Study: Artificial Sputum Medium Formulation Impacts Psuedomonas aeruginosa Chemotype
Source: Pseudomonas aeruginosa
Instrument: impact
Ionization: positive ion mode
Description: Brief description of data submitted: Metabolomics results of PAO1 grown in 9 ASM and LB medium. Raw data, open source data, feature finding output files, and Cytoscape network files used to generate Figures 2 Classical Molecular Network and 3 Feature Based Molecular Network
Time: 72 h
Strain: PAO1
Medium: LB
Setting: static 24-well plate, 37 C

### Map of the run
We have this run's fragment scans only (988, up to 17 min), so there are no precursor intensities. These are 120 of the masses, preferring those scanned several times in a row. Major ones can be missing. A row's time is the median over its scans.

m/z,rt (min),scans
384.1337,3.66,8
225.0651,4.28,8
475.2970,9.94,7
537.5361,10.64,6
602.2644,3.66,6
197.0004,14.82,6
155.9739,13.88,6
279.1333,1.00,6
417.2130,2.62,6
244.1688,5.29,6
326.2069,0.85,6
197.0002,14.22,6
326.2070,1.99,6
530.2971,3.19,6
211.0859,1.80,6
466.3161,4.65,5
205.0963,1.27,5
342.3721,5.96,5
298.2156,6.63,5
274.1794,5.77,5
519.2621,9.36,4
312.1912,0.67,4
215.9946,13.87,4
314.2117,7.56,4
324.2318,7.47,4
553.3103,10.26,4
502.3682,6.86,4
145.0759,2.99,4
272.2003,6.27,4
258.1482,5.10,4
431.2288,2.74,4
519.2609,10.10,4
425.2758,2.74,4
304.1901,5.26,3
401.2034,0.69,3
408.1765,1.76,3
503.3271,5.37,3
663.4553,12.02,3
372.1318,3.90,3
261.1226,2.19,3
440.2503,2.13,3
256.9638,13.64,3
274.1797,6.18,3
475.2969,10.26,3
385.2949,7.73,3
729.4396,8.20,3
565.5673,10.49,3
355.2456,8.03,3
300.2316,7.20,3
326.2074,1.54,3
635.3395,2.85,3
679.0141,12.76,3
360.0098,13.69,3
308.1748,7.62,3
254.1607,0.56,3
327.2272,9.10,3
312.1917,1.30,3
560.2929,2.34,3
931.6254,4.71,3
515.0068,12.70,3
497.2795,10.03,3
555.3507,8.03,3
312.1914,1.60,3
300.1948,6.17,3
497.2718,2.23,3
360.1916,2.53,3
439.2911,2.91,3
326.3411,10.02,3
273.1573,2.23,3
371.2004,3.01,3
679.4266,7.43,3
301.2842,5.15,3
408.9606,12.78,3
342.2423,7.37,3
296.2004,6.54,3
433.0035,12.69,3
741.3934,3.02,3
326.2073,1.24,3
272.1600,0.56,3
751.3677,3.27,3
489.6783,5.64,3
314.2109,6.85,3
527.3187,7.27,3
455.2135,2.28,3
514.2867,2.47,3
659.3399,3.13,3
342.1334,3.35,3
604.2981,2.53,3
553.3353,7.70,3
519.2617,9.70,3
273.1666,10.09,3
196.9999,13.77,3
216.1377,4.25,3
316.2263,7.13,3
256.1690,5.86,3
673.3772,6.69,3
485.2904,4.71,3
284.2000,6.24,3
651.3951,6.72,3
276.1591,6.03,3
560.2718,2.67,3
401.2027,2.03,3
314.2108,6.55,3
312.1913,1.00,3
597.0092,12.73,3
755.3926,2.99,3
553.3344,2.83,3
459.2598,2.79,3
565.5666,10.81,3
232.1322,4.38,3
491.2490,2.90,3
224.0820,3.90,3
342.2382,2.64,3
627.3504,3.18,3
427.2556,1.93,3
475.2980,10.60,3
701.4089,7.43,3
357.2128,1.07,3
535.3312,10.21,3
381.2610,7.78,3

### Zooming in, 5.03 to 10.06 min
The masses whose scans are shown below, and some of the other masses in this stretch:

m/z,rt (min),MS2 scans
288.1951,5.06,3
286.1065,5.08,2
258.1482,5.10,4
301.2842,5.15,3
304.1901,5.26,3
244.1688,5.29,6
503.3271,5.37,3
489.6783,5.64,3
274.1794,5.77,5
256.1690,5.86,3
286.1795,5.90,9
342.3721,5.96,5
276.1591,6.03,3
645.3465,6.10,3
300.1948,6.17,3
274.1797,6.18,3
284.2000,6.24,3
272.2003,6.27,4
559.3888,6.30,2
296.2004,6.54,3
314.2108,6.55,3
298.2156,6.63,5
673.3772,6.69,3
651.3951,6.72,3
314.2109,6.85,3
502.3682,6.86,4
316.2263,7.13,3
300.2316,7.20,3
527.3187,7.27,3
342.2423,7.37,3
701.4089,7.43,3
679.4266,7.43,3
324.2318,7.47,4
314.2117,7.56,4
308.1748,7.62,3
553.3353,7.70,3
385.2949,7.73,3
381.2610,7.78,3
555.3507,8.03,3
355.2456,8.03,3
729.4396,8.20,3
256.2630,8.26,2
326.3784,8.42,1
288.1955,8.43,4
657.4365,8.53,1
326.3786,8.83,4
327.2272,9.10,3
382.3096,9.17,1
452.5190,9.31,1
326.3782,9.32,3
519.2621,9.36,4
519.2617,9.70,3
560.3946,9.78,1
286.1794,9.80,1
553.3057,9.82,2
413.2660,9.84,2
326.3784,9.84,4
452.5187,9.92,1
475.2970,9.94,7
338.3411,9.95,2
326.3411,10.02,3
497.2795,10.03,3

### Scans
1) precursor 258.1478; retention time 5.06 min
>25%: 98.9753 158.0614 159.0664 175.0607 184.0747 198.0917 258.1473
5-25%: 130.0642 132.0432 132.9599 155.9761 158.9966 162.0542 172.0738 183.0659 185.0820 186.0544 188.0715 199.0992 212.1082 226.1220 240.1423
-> Precursor loses CH4O to 226.1220. Fragments with one fitting formula: 130.0642 C9H8N+.

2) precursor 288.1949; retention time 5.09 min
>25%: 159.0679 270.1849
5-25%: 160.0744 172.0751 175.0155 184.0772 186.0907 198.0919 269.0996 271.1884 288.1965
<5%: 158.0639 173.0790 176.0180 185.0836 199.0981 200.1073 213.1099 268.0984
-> Best ion formula, uncertain: C18H26NO2+. A better scan would help confirm this. Confidence 0.87.
Peak assignments:
288.1965 C18H26NO2+ precursor
270.1849 C18H24NO+ loss of H2O
186.0907 C12H12NO+ loss of C6H14O
172.0751 C11H10NO+ loss of C7H16O
160.0744 C10H10NO+ loss of C8H16O
159.0679 C10H9NO+•

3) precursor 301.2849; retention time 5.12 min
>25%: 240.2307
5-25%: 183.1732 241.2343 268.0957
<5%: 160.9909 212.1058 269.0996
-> C17H37N2O2+; most likely C17H36N2O2 as [M+H]+. No structure assigned. A better scan would help confirm this. Confidence 0.82.
Peak assignments:
240.2307 C15H30NO+ loss of C2H7NO
183.1732 C12H23O+ loss of C5H14N2O
Structure candidates, most likely first:
lauramidopropyl dimethylamine oxide, CCCCCCCCCCCC(=O)NCCC[N+](C)(C)[O-] as [M+H]+ 0.24
3-(dodecanoylamino)propyl-hydroxy-dimethylazanium, CCCCCCCCCCCC(=O)NCCC[N+](C)(C)O as [M]+ 0.04
not listed 0.72

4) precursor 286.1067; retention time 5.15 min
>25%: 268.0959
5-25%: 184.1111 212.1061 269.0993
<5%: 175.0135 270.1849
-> [M+H]+ of C16H15NO4, probably Coumarin 343, O=C(O)c1cc2cc3c4c(c2oc1=O)CCCN4CCC3. Confidence 0.82.
Peak assignments:
268.0959 C16H14NO3+ loss of H2O
212.1061 C14H14NO+ loss of C2H2O3
184.1111 C13H14N+ loss of C3H2O4
Structure candidates for C16H15NO4 [M+H]+, most likely first:
Coumarin 343, O=C(O)c1cc2cc3c4c(c2oc1=O)CCCN4CCC3 0.82
not listed 0.18

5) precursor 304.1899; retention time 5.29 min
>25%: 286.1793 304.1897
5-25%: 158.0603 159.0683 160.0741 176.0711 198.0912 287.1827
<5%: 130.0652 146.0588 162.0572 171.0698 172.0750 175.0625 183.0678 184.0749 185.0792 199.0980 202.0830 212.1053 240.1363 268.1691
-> Best ion formula, uncertain: C18H26NO3+. A better scan would help confirm this. Confidence 0.90.
Peak assignments:
304.1897 C18H26NO3+ precursor
286.1793 C18H24NO2+ loss of H2O
172.0750 C11H10NO+ loss of C7H16O2
159.0683 C10H9NO+•
158.0603 C10H8NO+ loss of C8H18O2

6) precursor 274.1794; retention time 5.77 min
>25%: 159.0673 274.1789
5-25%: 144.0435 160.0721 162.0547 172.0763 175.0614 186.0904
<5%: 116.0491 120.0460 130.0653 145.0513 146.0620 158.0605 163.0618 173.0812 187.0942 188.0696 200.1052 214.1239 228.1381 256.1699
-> C17H24NO2+; most likely C17H23NO2 as [M+H]+. No structure assigned. Confidence 0.99.
Peak assignments:
274.1789 C17H24NO2+ precursor
256.1699 C17H22NO+ loss of H2O
188.0696 C11H10NO2+ loss of C6H14
186.0904 C12H12NO+ loss of C5H12O
175.0614 C10H9NO2+•
162.0547 C9H8NO2+ loss of C8H16
159.0673 C10H9NO+•
158.0605 C10H8NO+ loss of C7H16O
144.0435 C9H6NO+ loss of C8H18O
Structure candidates for C17H23NO2 [M+H]+, most likely first:
2-n-octyl-4-hydroxyquinoline N-oxide, CCCCCCCCc1cc(O)c2ccccc2[n+]1[O-] 0.48
2-heptyl-1-methoxy-4(1H)-quinolinone, CCCCCCCc1cc(=O)c2ccccc2n1OC 0.05
not listed 0.47

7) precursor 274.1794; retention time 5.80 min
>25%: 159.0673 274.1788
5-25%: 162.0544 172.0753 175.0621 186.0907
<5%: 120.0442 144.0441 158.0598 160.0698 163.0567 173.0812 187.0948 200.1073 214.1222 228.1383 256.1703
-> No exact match. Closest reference: 2-Nonylquinolin-4(1h)-One, CCCCCCCCCc1cc(=O)c2ccccc2[nH]1 ([M+H]+ 272.2009), shifted by +1.9793 (+O -CH2). 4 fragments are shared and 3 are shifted. That gives C17H23NO2 ([M+H]+). The scaffold is a hypothesis.
Peak assignments:
274.1788 C17H24NO2+ precursor
214.1222 C14H16NO+ loss of C3H8O
186.0907 C12H12NO+ loss of C5H12O
175.0621 C10H9NO2+•
172.0753 C11H10NO+ loss of C6H14O
162.0544 C9H8NO2+ loss of C8H16
159.0673 C10H9NO+•
158.0598 C10H8NO+ loss of C7H16O
120.0442 C7H6NO+ loss of C10H18O

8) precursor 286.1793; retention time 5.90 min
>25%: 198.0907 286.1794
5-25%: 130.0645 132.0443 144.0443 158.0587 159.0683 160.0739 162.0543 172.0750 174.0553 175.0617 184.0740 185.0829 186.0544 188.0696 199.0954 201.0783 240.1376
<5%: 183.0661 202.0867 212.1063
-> C18H23NO2, [M+H]+, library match (level 2). SMILES c12ccccc1c(O)c(C)c(CC=CCCCCC)[n+]2[O-].
Peak assignments:
286.1794 C18H24NO2+ precursor
240.1376 C16H18NO+ loss of C2H6O
212.1063 C14H14NO+ loss of C4H10O
198.0907 C13H12NO+ loss of C5H12O
188.0696 C11H10NO2+ (*Cc1c(C)c(O)c2ccccc2[n+]1[O-])
186.0544 C11H8NO2+ loss of C7H16
185.0829 C12H11NO+•
175.0617 C10H9NO2+•
174.0553 C10H8NO2+ (*c1c(C)c(O)c2ccccc2[n+]1[O-])
172.0750 C11H10NO+ loss of C7H14O
162.0543 C9H8NO2+ loss of C9H16
159.0683 C10H9NO+•
158.0587 C10H8NO+ loss of C8H16O
144.0443 C9H6NO+ loss of C9H18O
132.0443 C8H6NO+ loss of C10H18O
130.0645 C9H8N+ loss of C9H16O2

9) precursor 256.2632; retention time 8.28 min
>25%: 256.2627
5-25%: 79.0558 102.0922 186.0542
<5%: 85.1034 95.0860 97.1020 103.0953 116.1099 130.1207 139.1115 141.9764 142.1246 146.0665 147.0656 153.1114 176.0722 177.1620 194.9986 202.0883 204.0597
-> Ion formula C16H34NO+; adduct and structure open. A better scan would help confirm this.

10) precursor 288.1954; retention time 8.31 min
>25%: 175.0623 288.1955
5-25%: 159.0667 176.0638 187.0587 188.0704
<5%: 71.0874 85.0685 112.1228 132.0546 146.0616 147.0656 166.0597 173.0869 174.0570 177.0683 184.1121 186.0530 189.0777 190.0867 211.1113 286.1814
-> Ion formula C18H26NO2+; adduct and structure open. A better scan would help confirm this. Confidence 0.91.
Peak assignments:
288.1955 C18H26NO2+ precursor
211.1113 C15H15O+
190.0867 C11H12NO2+ loss of C7H14
189.0777 C11H11NO2+•
188.0704 C11H10NO2+ loss of C7H16
184.1121 C13H14N+ loss of C5H12O2
175.0623 C10H9NO2+•
159.0667 C10H9NO+•

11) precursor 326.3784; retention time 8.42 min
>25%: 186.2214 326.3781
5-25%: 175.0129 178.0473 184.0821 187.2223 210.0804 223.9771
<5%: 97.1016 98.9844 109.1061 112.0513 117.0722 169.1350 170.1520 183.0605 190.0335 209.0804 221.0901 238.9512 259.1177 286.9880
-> Best ion formula, uncertain: C22H48N+. A better scan would help confirm this.

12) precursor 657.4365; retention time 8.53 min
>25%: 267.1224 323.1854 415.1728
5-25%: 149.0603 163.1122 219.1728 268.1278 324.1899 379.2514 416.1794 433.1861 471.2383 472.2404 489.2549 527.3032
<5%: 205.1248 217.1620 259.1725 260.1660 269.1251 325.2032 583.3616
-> Best ion formula, uncertain: C39H61O8+. A better scan would help confirm this. Confidence 0.71.
Peak assignments:
471.2383 C27H35O7+ loss of C12H26O
433.1861 C23H29O8+
415.1728 C23H27O7+
323.1854 C18H27O5+
267.1224 C14H19O5+
219.1728 C15H23O+
163.1122 C11H15O+
Structure candidates for C39H60O8 [M+H]+, most likely first:
CC(C)(C)c1cc(CCC(=O)OCC(CO)(CO)COC(=O)CCc2cc(C(C)(C)C)c(O)c(C(C)(C)C)c2)cc(C(C)(C)C)c1O 0.24
CC(C)(C)c1cc(CCC(=O)OCC(C)(COC(=O)CCc2cc(C(C)(C)C)c(O)c(C(C)(C)C)c2)C(O)O)cc(C(C)(C)C)c1O 0.09
not listed 0.67

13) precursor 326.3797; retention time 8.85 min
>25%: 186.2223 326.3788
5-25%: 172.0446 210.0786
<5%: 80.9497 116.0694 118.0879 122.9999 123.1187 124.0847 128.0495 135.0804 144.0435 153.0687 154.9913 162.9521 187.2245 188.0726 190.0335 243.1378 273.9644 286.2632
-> No annotation.

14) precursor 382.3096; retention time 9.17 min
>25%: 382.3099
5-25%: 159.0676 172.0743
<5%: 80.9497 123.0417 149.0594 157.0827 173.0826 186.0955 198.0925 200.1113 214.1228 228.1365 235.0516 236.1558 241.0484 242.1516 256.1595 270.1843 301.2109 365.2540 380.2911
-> C26H40NO+; most likely C26H39NO as [M+H]+. No structure assigned. Confidence 0.79. Class: Quinolines and derivatives.
Peak assignments:
382.3099 C26H40NO+ precursor
270.1843 C18H24NO+ loss of C8H16
236.1558 C18H20+•
214.1228 C14H16NO+ loss of C12H24
172.0743 C11H10NO+
159.0676 C10H9NO+•
Structure candidates for C26H39NO [M+H]+, most likely first:
2-[(E)-dodec-1-enyl]-1-pentylquinolin-4-one, CCCCCCCCCCC=Cc1cc(=O)c2ccccc2n1CCCCC 0.14
1-propyl-2-[(E)-tetradec-1-enyl]quinolin-4-one, CCCCCCCCCCCCC=Cc1cc(=O)c2ccccc2n1CCC 0.13
CCCCCC=CCCCCCCCCCc1cc(=O)c2ccccc2n1C (in silico) 0.03
not listed 0.70

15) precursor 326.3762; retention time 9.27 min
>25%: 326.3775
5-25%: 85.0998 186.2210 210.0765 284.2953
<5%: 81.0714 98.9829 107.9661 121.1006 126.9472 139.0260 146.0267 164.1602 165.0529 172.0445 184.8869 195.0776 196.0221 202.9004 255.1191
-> Tentatively Didecyl-dimethylammonium, CCCCCCCCCC[N+](C)(C)CCCCCCCCCC or a related isomer (C22H48N, [M]+).

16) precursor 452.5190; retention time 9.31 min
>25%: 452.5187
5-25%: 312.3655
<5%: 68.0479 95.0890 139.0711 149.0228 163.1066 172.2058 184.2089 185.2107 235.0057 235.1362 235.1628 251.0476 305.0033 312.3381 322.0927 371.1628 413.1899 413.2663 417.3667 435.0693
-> Best ion formula, uncertain: C31H66N+.

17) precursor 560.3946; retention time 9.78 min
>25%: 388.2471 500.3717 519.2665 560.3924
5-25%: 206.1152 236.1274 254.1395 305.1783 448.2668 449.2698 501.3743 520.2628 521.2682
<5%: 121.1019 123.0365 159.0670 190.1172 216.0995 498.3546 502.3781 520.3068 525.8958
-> Best ion formula, uncertain: C33H54NO6+. A better scan would help confirm this.

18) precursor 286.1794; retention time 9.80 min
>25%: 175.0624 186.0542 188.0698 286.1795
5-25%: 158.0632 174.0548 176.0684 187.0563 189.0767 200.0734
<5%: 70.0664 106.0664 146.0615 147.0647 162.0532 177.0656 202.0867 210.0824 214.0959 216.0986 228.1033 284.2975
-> C18H24NO2+; most likely C18H23NO2 as [M+H]+. No structure assigned. Confidence 0.90. Class: Quinolines and derivatives. A better scan would help confirm this.
Peak assignments:
286.1795 C18H24NO2+ precursor
202.0867 C12H12NO2+ loss of C6H12
188.0698 C11H10NO2+ loss of C7H14
186.0542 C11H8NO2+ loss of C7H16
175.0624 C10H9NO2+•
174.0548 C10H8NO2+ loss of C8H16
Structure candidates for C18H23NO2 [M+H]+, most likely first:
1-hydroxy-2-(non-1-en-1-yl)quinolin-4-one, CCCCCCCC=Cc1cc(=O)c2ccccc2n1O 0.28
CCCCCCCC=Cc1[nH]c2ccccc2c(=O)c1O (in silico) 0.10
not listed 0.62

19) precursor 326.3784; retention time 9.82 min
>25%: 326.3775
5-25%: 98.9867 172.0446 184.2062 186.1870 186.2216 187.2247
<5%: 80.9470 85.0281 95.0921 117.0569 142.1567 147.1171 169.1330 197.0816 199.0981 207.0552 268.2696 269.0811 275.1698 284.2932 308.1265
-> Tentatively Didecyl-dimethylammonium, CCCCCCCCCC[N+](C)(C)CCCCCCCCCC or a related isomer (C22H48N, [M]+).

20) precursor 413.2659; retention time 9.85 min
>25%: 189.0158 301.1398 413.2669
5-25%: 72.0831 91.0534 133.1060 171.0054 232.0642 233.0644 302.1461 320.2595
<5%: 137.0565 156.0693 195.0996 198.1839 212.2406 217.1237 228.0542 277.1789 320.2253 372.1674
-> Tentatively Diisooctyl phthalate, CC(C)CCCCCOC(=O)c1ccccc1C(=O)OCCCCCC(C)C or a related isomer (C24H38O4, [M+Na]+). Confidence 0.57.
Peak assignments:
413.2669 C24H38NaO4+ precursor
301.1398 C16H22NaO4+ loss of C8H16
277.1789 C17H25O3+ loss of C7H13NaO
195.0996 C9H16NaO3+
189.0158 C8H6NaO4+
137.0565 C6H10NaO2+
91.0534 C7H7+
Structure candidates for C24H38O4 [M+Na]+, most likely first:
Diisooctyl phthalate, CC(C)CCCCCOC(=O)c1ccccc1C(=O)OCCCCCC(C)C 0.33
Dioctyl Phthalate, CCCCCCCCOC(=O)c1ccccc1C(=O)OCCCCCCCC 0.14
not listed 0.53

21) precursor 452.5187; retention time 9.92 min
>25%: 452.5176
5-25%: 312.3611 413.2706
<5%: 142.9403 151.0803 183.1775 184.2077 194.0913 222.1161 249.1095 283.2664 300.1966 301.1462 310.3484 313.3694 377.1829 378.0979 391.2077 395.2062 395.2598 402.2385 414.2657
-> Best ion formula, uncertain: C31H66N+.

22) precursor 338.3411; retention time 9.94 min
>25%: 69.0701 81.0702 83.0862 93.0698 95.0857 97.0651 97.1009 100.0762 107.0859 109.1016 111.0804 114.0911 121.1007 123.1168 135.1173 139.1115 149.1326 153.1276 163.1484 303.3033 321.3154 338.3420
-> C22H44NO+; most likely C22H43NO as [M+H]+. No structure assigned. Confidence 0.96.
Peak assignments:
338.3420 C22H44NO+ precursor
321.3154 C22H41O+ loss of NH3
303.3033 C22H39+ loss of H2O + NH3
163.1484 C12H19+
153.1276 C10H17O+ loss of C12H27N
149.1326 C11H17+
139.1115 C9H15O+ loss of C13H29N
135.1173 C10H15+
123.1168 C9H15+
121.1007 C9H13+
114.0911 C6H12NO+
111.0804 C7H11O+
109.1016 C8H13+
107.0859 C8H11+
100.0762 C5H10NO+
97.1009 C7H13+
97.0651 C6H9O+
95.0857 C7H11+
93.0698 C7H9+
83.0862 C6H11+
81.0702 C6H9+
69.0701 C5H9+

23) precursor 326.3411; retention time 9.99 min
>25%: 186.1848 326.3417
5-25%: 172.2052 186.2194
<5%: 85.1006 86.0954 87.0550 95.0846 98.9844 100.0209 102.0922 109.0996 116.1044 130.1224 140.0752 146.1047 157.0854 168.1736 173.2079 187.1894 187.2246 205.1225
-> Best ion formula, uncertain: C21H44NO+. A better scan would help confirm this. Confidence 0.74.
Peak assignments:
326.3417 C21H44NO+ precursor
186.1848 C11H24NO+ loss of C10H20
172.2052 C11H26N+ loss of C10H18O
168.1736 C11H22N+ loss of C10H22O
130.1224 C7H16NO+ loss of C14H28
95.0846 C7H11+
86.0954 C5H12N+
85.1006 C6H13+

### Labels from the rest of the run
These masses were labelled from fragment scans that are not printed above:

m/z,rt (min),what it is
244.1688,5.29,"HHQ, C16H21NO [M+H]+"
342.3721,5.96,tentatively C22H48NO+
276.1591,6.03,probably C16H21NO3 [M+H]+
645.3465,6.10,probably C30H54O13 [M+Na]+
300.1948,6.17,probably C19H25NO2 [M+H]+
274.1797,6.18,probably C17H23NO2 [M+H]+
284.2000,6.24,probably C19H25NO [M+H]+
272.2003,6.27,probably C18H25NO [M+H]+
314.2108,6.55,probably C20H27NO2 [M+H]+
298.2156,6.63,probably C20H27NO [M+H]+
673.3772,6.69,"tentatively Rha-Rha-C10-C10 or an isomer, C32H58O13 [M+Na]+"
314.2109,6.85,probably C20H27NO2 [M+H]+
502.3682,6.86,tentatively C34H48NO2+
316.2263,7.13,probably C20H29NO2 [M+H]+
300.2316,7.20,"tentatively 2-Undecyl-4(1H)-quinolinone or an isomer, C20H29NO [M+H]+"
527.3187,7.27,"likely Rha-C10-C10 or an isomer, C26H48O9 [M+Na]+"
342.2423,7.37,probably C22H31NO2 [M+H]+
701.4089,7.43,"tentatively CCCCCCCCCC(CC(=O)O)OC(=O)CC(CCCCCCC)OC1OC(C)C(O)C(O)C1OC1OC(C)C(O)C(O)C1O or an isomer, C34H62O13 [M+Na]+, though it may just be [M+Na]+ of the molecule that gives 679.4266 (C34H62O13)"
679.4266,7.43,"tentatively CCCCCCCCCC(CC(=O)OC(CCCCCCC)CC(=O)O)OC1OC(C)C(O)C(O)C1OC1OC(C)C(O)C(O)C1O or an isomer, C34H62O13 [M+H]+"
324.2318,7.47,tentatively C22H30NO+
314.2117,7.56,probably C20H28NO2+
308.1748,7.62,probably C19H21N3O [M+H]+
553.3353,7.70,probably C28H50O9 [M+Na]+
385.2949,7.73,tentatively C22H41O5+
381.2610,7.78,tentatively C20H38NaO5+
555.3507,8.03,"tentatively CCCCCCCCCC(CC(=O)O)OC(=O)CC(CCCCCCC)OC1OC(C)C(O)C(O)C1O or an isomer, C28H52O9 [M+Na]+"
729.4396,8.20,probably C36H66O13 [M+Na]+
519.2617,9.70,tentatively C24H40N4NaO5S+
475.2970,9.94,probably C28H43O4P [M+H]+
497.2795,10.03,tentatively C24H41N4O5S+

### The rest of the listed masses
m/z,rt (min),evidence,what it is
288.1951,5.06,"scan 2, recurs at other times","tentatively C18H26NO2+ (perhaps background, or a peak's tail)"
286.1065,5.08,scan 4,"likely Coumarin 343, C16H15NO4 [M+H]+, usually a lab contaminant"
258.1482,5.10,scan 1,unassigned
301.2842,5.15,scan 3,probably C17H36N2O2 [M+H]+
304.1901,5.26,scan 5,tentatively C18H26NO3+
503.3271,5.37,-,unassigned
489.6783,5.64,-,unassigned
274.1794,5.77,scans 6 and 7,probably C17H23NO2 [M+H]+
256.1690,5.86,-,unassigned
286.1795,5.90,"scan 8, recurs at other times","putatively CCCCCC=CCc1c(C)c(O)c2ccccc2[n+]1[O-], C18H23NO2 [M+H]+ (perhaps background, or a peak's tail)"
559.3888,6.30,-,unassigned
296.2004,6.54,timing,probably [M+H-H2O]+ of the molecule that gives 314.2108 (C20H27NO2)
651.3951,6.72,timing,probably [M+H]+ of the molecule that gives 673.3772 (tentatively Rha-Rha-C10-C10 or an isomer)
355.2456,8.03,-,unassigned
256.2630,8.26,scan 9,probably C16H34NO+
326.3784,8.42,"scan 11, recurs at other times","tentatively C22H48N+ (perhaps background, or a peak's tail)"
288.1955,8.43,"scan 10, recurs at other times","probably C18H26NO2+ (perhaps background, or a peak's tail)"
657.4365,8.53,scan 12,tentatively C39H61O8+
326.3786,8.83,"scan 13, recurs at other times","unassigned (perhaps background, or a peak's tail)"
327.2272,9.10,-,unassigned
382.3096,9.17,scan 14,probably C26H39NO [M+H]+
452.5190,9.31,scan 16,tentatively C31H66N+
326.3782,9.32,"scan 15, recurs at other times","tentatively Didecyl-dimethylammonium or an isomer, C22H48N [M]+, usually a lab contaminant (perhaps background, or a peak's tail)"
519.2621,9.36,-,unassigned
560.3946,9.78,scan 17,tentatively C33H54NO6+
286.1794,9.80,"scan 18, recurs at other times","probably C18H23NO2 [M+H]+ (perhaps background, or a peak's tail)"
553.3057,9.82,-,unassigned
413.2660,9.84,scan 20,"tentatively Diisooctyl phthalate or an isomer, C24H38O4 [M+Na]+, usually a lab contaminant"
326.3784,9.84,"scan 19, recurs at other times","tentatively Didecyl-dimethylammonium or an isomer, C22H48N [M]+, usually a lab contaminant (perhaps background, or a peak's tail)"
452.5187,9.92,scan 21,tentatively C31H66N+
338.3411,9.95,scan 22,probably C22H43NO [M+H]+
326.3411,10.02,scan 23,tentatively C21H44NO+

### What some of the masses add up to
- At 6.55 min, 2 masses probably come from one molecule, C20H27NO2: 314.2108 [M+H]+ and 296.2004 [M+H-H2O]+.
- At 6.69 min, 2 masses probably come from one molecule, tentatively Rha-Rha-C10-C10 or an isomer (C32H58O13): 673.3772 [M+Na]+ and 651.3951 [M+H]+.